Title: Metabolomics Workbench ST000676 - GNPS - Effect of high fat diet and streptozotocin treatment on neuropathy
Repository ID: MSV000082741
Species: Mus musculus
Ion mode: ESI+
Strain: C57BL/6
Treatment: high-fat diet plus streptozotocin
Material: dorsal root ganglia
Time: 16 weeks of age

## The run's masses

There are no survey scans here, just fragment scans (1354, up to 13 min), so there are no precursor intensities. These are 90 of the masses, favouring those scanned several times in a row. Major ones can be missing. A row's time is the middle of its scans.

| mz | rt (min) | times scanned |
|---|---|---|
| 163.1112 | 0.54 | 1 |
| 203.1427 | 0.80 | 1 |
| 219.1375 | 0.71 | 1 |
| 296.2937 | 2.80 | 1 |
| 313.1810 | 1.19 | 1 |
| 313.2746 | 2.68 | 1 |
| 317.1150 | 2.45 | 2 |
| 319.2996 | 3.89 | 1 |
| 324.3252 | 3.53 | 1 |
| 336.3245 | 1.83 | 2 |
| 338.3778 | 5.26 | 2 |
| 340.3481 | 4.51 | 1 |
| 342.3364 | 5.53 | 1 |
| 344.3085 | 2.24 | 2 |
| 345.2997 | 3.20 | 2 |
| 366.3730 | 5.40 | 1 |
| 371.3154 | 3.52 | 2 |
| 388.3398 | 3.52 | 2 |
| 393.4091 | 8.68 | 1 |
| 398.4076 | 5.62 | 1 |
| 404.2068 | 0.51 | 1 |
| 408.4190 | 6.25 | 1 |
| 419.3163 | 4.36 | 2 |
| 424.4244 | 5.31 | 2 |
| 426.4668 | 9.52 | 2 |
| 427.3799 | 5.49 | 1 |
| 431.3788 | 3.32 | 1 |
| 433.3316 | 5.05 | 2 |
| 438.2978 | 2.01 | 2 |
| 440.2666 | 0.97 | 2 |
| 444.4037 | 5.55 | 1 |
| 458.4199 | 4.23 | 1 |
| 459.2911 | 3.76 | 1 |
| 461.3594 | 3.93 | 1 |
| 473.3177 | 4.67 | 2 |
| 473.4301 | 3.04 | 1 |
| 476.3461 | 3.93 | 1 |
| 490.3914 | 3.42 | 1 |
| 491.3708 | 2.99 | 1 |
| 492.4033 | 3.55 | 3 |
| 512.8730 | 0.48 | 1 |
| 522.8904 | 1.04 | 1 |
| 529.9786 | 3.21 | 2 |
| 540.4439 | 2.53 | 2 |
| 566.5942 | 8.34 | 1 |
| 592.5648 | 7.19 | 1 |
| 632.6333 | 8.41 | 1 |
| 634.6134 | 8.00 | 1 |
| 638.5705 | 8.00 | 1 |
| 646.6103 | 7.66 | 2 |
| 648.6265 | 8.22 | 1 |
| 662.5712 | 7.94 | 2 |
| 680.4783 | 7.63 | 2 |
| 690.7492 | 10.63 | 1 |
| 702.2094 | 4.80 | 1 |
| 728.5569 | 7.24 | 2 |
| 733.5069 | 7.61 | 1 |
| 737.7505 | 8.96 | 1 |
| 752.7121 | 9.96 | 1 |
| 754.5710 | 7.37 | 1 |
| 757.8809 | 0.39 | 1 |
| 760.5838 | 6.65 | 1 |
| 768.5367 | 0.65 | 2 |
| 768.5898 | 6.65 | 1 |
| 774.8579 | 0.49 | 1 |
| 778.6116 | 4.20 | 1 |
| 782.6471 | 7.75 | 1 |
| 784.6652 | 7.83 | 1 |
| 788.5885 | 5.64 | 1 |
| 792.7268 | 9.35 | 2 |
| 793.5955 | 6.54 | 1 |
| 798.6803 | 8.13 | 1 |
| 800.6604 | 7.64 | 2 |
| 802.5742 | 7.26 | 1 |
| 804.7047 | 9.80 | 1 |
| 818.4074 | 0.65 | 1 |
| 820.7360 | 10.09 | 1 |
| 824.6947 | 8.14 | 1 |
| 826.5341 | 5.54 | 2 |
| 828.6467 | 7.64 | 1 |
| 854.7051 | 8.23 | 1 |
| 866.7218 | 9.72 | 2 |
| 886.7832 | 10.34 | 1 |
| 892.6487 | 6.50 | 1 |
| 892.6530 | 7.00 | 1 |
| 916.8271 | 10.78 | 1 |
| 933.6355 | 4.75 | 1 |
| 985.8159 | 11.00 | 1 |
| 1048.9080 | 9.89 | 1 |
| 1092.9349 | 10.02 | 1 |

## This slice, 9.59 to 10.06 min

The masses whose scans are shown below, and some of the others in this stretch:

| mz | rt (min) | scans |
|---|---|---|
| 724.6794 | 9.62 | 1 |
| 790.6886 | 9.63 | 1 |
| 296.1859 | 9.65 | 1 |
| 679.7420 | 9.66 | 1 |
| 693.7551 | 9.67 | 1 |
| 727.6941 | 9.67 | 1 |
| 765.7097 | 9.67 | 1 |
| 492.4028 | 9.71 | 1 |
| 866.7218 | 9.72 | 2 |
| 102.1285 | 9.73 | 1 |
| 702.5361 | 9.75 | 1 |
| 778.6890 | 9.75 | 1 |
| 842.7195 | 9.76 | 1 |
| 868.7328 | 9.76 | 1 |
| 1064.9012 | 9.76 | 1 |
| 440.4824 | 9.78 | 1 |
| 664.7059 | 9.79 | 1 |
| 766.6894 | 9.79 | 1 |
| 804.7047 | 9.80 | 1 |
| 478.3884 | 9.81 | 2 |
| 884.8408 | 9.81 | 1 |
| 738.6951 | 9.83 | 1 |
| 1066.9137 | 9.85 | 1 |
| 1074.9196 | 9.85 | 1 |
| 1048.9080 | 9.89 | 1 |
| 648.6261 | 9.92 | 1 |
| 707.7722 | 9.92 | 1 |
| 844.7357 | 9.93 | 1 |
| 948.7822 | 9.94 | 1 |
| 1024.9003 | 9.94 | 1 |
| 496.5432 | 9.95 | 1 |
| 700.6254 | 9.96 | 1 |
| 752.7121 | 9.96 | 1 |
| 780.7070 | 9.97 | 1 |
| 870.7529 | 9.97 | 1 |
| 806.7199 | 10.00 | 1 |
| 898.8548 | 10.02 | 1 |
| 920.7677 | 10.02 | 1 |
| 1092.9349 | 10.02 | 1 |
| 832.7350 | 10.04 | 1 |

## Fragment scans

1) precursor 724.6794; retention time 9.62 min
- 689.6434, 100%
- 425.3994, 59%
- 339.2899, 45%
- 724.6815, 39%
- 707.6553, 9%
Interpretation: Ion C45H90NO5+, likely [M+NH4]+ of C45H86O5; structure open. (p = 1.00). Class: Glycerolipids.
Peaks: 339.2899: C21H39O3+; 425.3994: C27H53O3+; 689.6434: C45H85O4+; 707.6553: C45H87O5+; 724.6815: precursor

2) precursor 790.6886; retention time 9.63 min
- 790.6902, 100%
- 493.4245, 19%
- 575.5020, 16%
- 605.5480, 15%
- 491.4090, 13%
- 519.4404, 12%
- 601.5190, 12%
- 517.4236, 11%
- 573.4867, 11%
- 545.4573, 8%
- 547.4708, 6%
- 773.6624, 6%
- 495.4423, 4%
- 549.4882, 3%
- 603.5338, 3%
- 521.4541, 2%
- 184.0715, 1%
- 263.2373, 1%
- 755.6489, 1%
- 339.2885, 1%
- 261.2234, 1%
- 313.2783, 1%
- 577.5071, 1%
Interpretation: Lipid: TG 46:3 (C49H88O6, [M+NH4]+).
Peaks: 263.2373: C18H31O+; 491.4090: C31H55O4+; 493.4245: C31H57O4+; 495.4423: C31H59O4+; 517.4236: C33H57O4+; 519.4404: C33H59O4+; 521.4541: C33H61O4+; 545.4573: C35H61O4+; 547.4708: C35H63O4+; 549.4882: C35H65O4+; 573.4867: C37H65O4+; 575.5020: C37H67O4+; 601.5190: C39H69O4+; 603.5338: C39H71O4+; 605.5480: C39H73O4+; 773.6624: C49H89O6+; 790.6902: precursor

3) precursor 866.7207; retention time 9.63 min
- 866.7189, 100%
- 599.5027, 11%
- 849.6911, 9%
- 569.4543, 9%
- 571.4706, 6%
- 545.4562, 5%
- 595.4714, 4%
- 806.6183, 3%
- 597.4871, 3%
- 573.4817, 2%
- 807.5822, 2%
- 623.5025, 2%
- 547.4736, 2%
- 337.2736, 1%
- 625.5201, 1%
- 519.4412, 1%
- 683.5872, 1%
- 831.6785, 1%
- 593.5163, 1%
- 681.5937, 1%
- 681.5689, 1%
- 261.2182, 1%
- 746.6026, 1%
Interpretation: Composition C55H96NO6+; not identified further. (p = 0.99). Class: Glycerolipids.
Peaks: 337.2736: C21H37O3+; 519.4412: C33H59O4+; 545.4562: C35H61O4+; 547.4736: C35H63O4+; 569.4543: C37H61O4+; 571.4706: C37H63O4+; 593.5163: C37H69O5+; 595.4714: C39H63O4+; 597.4871: C39H65O4+; 599.5027: C39H67O4+; 623.5025: C41H67O4+; 625.5201: C41H69O4+; 866.7189: precursor

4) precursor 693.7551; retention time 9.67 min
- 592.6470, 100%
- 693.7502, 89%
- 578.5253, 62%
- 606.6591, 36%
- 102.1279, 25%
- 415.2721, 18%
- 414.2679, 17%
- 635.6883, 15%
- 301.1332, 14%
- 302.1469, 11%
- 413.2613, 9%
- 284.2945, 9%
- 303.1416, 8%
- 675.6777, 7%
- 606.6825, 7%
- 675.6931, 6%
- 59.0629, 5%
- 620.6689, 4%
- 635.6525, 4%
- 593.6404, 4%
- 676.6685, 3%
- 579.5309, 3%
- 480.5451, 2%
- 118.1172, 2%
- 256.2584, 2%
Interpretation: Likely inorganic or metal-containing ion. This scan alone may not settle the call. (p = 0.69)

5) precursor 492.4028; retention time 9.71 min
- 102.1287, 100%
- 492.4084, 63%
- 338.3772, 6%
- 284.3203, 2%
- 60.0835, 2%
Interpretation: Tentative composition C30H54NO4+. (p = 0.81).
Peaks: 338.3772: C23H48N+; 492.4084: precursor

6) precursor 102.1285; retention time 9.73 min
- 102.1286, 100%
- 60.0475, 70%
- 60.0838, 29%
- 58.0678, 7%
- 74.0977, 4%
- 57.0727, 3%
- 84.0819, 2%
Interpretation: Tentative composition C6H16N+.

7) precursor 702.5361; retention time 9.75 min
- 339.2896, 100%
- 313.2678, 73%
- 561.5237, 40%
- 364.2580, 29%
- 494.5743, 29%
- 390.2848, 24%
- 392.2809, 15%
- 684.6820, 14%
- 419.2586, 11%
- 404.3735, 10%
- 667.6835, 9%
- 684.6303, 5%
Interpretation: Ion C39H77NO7P+, likely [M+H]+ of C39H76NO7P; structure open. (p = 0.95). Class: Glycerophospholipids.
Peaks: 339.2896: C21H39O3+; 404.3735: C23H50NO4+; 419.2586: C21H40O6P+; 561.5237: C37H69O3+

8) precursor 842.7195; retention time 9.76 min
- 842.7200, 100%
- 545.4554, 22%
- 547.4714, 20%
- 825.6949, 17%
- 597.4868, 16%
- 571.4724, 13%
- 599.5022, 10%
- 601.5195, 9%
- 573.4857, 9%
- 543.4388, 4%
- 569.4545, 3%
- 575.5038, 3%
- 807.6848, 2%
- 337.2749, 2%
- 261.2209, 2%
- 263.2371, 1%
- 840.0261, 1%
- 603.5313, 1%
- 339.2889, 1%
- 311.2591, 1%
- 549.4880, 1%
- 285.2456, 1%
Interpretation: Lipid: TG 50:5 (C53H92O6, [M+NH4]+).
Peaks: 261.2209: C18H29O+; 337.2749: C21H37O3+; 543.4388: C35H59O4+; 545.4554: C35H61O4+; 547.4714: C35H63O4+; 569.4545: C37H61O4+; 571.4724: C37H63O4+; 573.4857: C37H65O4+; 575.5038: C37H67O4+; 597.4868: C39H65O4+; 599.5022: C39H67O4+; 601.5195: C39H69O4+; 807.6848: C53H91O5+; 825.6949: C53H93O6+; 842.7200: precursor

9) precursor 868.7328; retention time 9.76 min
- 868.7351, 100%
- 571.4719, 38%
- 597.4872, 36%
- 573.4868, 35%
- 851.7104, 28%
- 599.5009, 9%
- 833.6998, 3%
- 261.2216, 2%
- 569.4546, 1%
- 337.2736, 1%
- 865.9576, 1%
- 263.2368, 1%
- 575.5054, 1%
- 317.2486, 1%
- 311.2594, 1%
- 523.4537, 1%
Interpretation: Level 3: TG 52:6 | C55H94O6 | [M+NH4]+. Sum composition; the individual chains are not resolved.
Peaks: 261.2216: C18H29O+; 571.4719: C37H63O4+; 573.4868: C37H65O4+; 597.4872: C39H65O4+; 599.5009: C39H67O4+; 833.6998: C55H93O5+; 851.7104: C55H95O6+; 868.7351: precursor

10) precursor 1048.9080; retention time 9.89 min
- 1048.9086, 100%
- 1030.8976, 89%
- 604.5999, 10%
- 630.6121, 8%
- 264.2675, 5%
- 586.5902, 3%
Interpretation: Tentative composition C64H122NO9+. (p = 0.89). Class: Sphingolipids.
Peaks: 264.2675: C18H34N+; 604.5999: C40H78NO2+; 1030.8976: C64H120NO8+; 1048.9086: precursor

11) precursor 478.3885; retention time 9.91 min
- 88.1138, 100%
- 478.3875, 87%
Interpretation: Tentative composition C29H52NO4+. This scan alone may not settle the call.

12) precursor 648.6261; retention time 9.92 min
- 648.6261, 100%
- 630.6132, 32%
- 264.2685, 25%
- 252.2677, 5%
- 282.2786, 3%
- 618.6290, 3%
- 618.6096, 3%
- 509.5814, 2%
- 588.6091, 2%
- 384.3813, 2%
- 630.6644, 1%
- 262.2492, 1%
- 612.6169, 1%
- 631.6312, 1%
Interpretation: Fragments are those of a ceramide. Mass fits Cer 18:1;O2/24:1, C42H81NO3, as [M+H]+.
Peaks: 252.2677: C17H34N+; 264.2685: C18H34N+; 282.2786: C18H36NO+; 588.6091: C40H78NO+; 648.6261: precursor

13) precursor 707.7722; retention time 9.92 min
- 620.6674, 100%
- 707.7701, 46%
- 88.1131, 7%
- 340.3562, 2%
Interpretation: Small ions: 88.1131 C5H14N+. Candidate ion formulas, none certain: C47H99N2O+, score 0.21.

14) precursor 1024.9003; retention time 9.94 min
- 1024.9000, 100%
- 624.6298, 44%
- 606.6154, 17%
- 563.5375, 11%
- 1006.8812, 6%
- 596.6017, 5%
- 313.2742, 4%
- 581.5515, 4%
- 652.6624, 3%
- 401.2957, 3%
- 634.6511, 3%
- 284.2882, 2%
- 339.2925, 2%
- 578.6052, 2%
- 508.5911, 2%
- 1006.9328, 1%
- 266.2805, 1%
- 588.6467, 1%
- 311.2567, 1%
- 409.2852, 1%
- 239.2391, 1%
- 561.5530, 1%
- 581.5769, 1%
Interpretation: Ion C62H120NO9+, likely [M+H]+ of C62H119NO9; structure open. What was isolated is the M+2 isotope of that ion. (p = 0.73)

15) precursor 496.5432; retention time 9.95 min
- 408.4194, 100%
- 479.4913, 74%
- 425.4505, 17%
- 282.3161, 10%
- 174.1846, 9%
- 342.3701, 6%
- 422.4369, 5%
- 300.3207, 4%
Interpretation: Composition C33H70NO+; not identified further. This scan alone may not settle the call.

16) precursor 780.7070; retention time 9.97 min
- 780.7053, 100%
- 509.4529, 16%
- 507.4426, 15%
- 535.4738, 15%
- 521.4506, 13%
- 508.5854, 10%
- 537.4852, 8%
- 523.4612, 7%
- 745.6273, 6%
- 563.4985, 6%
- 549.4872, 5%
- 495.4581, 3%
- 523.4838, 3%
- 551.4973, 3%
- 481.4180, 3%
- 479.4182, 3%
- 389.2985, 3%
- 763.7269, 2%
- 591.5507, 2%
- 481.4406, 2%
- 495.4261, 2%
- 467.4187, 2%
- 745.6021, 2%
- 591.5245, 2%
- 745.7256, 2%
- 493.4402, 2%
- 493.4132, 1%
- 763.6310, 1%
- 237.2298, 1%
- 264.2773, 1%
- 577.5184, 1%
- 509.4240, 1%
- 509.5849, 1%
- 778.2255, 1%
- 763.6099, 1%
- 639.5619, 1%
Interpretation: Composition C48H94NO6+; not identified further. This scan alone may not settle the call.

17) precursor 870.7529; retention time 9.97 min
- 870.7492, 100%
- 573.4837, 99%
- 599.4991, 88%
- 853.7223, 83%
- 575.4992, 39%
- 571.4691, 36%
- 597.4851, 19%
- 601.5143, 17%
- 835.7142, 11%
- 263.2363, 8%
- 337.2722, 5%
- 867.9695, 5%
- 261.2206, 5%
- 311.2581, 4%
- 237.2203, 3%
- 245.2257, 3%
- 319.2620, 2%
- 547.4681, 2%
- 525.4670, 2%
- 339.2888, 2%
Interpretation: Composition C55H100NO6+; not identified further.

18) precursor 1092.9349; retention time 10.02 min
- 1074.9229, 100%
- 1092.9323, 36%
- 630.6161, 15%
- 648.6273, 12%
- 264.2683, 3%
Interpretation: Ion C66H126NO10+, likely [M+H]+ of C66H125NO10; structure open. (p = 0.99). Class: Sphingolipids.
Candidates for C66H125NO10 [M+H]+, with the chance of each: 0.15 CCCCCCC=CCCCCCCCCCC(=O)OC1C(OCC(NC(=O)C(O)CCCCCCCCCCCCCCCCCCCCCC)C(O)C=CCCCCCCCCCCCCC)OC(CO)C(O)C1O; 0.85 other
Peaks: 630.6161: C42H80NO2+; 648.6273: C42H82NO3+; 1074.9229: C66H124NO9+; 1092.9323: precursor

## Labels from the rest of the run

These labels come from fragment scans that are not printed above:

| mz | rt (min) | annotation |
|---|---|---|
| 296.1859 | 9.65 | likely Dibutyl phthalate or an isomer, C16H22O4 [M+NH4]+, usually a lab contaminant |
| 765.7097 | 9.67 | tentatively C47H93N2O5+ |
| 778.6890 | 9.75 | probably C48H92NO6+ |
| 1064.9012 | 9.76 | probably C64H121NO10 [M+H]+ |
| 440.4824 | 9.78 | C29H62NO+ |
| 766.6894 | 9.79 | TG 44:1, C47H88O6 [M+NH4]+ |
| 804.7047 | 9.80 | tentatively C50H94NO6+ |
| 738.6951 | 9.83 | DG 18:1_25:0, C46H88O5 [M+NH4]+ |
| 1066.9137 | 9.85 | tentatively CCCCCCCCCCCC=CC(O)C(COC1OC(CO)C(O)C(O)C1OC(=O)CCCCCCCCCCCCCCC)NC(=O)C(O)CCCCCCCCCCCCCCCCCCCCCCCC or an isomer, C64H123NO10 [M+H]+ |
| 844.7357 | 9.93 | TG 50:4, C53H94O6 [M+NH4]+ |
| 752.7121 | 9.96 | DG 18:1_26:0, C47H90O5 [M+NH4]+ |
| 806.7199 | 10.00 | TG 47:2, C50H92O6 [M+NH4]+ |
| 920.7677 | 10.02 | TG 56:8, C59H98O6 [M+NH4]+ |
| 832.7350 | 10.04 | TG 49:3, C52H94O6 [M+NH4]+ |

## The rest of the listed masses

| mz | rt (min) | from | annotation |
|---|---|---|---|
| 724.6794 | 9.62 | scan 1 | probably C45H86O5 [M+NH4]+ |
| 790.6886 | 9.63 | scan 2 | TG 46:3, C49H88O6 [M+NH4]+ |
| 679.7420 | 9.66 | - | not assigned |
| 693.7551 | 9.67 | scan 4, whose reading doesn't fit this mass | not assigned |
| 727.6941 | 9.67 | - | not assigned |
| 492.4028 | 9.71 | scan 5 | tentatively C30H54NO4+ |
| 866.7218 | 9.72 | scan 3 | C55H96NO6+ |
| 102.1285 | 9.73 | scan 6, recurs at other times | tentatively C6H16N+ (perhaps background, or a peak's tail) |
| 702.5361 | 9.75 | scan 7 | probably C39H76NO7P [M+H]+ |
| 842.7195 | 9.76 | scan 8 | TG 50:5, C53H92O6 [M+NH4]+ |
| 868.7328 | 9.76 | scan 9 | TG 52:6, C55H94O6 [M+NH4]+ |
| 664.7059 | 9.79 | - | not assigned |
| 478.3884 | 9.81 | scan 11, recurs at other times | tentatively C29H52NO4+ (perhaps background, or a peak's tail) |
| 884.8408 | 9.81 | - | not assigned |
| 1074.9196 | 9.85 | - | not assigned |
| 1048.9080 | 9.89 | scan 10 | tentatively C64H122NO9+ |
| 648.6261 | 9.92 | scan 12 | Cer 18:1;O2/24:1, C42H81NO3 [M+H]+ |
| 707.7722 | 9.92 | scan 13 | not assigned |
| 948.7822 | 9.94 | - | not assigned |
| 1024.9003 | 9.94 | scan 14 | perhaps an isotope peak of C62H120NO9+ |
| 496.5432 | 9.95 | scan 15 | probably C33H70NO+ |
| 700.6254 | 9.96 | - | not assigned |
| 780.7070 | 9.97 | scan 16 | probably C48H94NO6+ |
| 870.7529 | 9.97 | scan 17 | probably C55H100NO6+ |
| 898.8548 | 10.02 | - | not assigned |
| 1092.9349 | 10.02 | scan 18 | probably C66H125NO10 [M+H]+ |